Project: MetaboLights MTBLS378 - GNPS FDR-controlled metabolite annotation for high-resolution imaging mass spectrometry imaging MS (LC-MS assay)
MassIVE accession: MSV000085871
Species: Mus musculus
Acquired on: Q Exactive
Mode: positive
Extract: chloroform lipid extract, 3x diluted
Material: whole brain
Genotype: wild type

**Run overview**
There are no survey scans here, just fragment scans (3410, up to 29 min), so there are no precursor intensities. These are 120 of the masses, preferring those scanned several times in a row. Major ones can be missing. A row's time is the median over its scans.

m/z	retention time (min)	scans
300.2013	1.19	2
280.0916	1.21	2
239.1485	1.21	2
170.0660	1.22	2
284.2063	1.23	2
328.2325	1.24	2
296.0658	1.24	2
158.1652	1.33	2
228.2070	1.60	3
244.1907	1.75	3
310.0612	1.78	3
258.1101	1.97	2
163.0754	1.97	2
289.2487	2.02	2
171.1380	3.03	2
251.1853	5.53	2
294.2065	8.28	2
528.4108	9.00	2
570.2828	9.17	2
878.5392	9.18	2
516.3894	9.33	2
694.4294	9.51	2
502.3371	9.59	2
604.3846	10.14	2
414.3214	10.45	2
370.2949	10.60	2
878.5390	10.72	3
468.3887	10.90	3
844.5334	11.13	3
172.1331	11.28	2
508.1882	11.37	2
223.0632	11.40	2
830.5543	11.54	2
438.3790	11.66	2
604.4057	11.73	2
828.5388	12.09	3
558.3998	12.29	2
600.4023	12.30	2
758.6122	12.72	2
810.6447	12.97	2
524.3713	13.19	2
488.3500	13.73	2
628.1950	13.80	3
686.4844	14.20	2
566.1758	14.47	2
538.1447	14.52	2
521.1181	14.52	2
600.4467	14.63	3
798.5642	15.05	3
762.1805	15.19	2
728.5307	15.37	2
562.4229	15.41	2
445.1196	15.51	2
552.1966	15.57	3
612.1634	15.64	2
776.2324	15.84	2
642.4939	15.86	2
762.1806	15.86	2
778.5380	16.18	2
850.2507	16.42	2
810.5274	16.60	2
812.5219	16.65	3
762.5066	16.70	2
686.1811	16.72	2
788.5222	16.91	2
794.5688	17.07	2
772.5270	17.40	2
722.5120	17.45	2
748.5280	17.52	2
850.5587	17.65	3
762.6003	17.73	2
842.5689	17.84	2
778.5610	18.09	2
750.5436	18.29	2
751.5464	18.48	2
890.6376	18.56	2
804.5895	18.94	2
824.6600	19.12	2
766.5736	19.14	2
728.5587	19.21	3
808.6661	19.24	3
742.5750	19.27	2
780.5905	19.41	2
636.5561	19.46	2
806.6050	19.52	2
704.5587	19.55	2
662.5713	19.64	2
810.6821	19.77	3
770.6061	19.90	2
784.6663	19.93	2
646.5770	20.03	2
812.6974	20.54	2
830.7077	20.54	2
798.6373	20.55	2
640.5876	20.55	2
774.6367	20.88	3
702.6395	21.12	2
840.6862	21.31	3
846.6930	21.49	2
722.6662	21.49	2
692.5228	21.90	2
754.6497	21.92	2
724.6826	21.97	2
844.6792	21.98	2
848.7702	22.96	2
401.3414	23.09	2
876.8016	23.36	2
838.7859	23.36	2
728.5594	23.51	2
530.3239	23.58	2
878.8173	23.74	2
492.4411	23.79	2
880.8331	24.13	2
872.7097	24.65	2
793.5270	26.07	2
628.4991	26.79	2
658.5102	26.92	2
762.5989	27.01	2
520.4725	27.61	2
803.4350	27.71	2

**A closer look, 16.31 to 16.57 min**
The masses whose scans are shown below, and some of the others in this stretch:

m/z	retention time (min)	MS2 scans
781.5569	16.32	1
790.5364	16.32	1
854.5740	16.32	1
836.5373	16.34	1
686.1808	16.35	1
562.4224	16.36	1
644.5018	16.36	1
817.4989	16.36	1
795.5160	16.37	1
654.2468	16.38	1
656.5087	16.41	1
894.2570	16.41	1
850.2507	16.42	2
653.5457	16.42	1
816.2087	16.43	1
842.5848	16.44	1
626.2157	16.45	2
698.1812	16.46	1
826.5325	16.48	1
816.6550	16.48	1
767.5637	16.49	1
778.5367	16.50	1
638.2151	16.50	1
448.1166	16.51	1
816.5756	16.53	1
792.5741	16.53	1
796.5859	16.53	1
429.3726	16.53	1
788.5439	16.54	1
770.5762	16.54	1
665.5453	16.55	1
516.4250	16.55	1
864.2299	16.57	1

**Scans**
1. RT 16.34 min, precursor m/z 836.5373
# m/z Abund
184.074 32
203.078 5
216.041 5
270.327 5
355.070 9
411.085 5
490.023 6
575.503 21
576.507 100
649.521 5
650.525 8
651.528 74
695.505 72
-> C46H79NO10P+; most likely C46H78NO10P as [M+H]+. No structure assigned. Class: Glycerophospholipids.
Annotated peaks: 576.507: C33H71NO4P+; 575.503: C37H67O4+; 216.041: C8H11NO4P+; 184.074: C5H15NO4P+

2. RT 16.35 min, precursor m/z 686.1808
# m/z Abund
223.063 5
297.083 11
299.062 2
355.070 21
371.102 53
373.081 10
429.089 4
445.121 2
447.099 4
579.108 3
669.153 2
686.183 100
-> Reads as siloxane background ion.

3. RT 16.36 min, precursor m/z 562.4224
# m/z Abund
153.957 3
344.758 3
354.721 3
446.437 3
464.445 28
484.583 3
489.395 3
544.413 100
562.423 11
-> C30H61NO6P+; most likely C30H60NO6P as [M+H]+. No structure assigned. Class: Sphingolipids. A better scan would help confirm this.
Annotated peaks: 562.423: precursor; 544.413: C30H59NO5P+; 464.445: C30H58NO2+

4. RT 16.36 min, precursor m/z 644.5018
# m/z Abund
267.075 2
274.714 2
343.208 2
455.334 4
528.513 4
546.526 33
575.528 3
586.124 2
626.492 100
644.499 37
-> Probably CerP 36:2;O2, C36H70NO6P, as [M+H]+. A better scan would help confirm this.
Annotated peaks: 644.499: precursor; 626.492: C36H69NO5P+; 546.526: C36H68NO2+

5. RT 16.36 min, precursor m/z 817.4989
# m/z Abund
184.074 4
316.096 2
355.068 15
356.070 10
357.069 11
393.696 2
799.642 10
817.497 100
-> Composition C44H75NaO10P+; not identified further. A better scan would help confirm this.

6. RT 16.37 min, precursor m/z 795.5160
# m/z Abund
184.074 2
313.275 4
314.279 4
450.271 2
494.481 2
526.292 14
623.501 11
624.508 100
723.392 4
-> Ion formula probably C44H76O10P+.

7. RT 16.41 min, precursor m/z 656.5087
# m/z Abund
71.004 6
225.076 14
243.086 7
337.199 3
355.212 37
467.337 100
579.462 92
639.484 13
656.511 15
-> C37H70NO8+; most likely C37H66O8 as [M+NH4]+. No structure assigned. Class: Carboxylic acids and derivatives. A better scan would help confirm this.
Annotated peaks: 656.511: precursor; 639.484: C37H67O8+; 579.462: C35H63O6+; 467.337: C27H47O6+; 355.212: C19H31O6+; 243.086: C11H15O6+; 225.076: C11H13O5+

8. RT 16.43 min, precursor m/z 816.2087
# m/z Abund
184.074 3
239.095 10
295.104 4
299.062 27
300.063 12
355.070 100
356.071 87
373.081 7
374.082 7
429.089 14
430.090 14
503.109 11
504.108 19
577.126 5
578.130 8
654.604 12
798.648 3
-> Reads as siloxane background ion.

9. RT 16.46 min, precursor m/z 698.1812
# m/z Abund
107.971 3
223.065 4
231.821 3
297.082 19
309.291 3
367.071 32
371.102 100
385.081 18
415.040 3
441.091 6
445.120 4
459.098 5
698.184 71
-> Reads as siloxane background ion. A better scan would help confirm this.

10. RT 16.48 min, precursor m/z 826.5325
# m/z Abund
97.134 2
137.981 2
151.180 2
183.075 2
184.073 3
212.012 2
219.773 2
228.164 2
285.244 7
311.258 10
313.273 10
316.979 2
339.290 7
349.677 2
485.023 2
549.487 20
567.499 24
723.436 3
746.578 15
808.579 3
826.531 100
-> Probably PC 38:7, C46H78NO8P, as [M+Na]+. A better scan would help confirm this.
Annotated peaks: 826.531: precursor; 723.436: C41H65NaO7P+; 313.273: C19H37O3+; 285.244: C17H33O3+; 137.981: C3HNNaO4+

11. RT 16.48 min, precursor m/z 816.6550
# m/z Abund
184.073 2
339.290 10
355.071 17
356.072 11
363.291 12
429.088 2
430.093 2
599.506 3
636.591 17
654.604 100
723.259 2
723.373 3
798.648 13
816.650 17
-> C46H90NO10+; most likely C46H89NO10 as [M+H]+. No structure assigned. Class: Sphingolipids.
Annotated peaks: 816.650: precursor; 798.648: C46H88NO9+; 654.604: C40H80NO5+; 636.591: C40H78NO4+; 363.291: C23H39O3+; 339.290: C21H39O3+

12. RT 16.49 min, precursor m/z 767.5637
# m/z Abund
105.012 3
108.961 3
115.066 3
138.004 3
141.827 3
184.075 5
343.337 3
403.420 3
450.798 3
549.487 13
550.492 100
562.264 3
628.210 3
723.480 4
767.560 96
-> Ion formula probably C40H81NO10P+.

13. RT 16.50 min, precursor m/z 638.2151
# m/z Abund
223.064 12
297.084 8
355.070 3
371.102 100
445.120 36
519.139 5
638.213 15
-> Reads as siloxane background ion. A better scan would help confirm this.

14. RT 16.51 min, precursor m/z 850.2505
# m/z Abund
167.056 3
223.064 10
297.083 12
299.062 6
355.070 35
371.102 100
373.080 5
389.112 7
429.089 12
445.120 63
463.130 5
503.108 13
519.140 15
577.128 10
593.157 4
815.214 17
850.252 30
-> Reads as siloxane background ion.

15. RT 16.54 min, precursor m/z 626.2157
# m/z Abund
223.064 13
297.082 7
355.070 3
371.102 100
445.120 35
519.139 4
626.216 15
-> Reads as siloxane background ion. A better scan would help confirm this.

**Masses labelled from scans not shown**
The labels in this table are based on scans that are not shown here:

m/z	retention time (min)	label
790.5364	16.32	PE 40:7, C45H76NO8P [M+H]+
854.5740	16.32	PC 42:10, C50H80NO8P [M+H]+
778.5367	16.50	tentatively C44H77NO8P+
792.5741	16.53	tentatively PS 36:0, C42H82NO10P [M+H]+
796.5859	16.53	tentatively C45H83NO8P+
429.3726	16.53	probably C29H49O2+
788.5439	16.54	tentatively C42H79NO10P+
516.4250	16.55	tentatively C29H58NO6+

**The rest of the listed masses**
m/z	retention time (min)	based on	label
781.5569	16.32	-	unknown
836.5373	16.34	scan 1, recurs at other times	probably C46H78NO10P [M+H]+ (perhaps background, or a peak's tail)
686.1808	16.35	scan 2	probably a siloxane background ion
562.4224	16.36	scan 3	probably C30H60NO6P [M+H]+
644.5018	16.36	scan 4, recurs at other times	likely CerP 36:2;O2, C36H70NO6P [M+H]+ (perhaps background, or a peak's tail)
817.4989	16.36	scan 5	probably C44H75NaO10P+
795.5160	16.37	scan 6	tentatively C44H76O10P+
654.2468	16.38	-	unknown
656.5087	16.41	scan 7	probably C37H66O8 [M+NH4]+
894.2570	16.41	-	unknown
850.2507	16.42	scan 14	probably a siloxane background ion
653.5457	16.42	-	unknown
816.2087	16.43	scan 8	probably a siloxane background ion
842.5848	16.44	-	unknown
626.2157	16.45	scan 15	probably a siloxane background ion
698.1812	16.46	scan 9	probably a siloxane background ion
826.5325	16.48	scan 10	likely PC 38:7, C46H78NO8P [M+Na]+
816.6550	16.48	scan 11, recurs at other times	probably C46H89NO10 [M+H]+ (perhaps background, or a peak's tail)
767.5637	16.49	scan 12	perhaps an isotope peak of C40H81NO10P+
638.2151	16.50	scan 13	probably a siloxane background ion
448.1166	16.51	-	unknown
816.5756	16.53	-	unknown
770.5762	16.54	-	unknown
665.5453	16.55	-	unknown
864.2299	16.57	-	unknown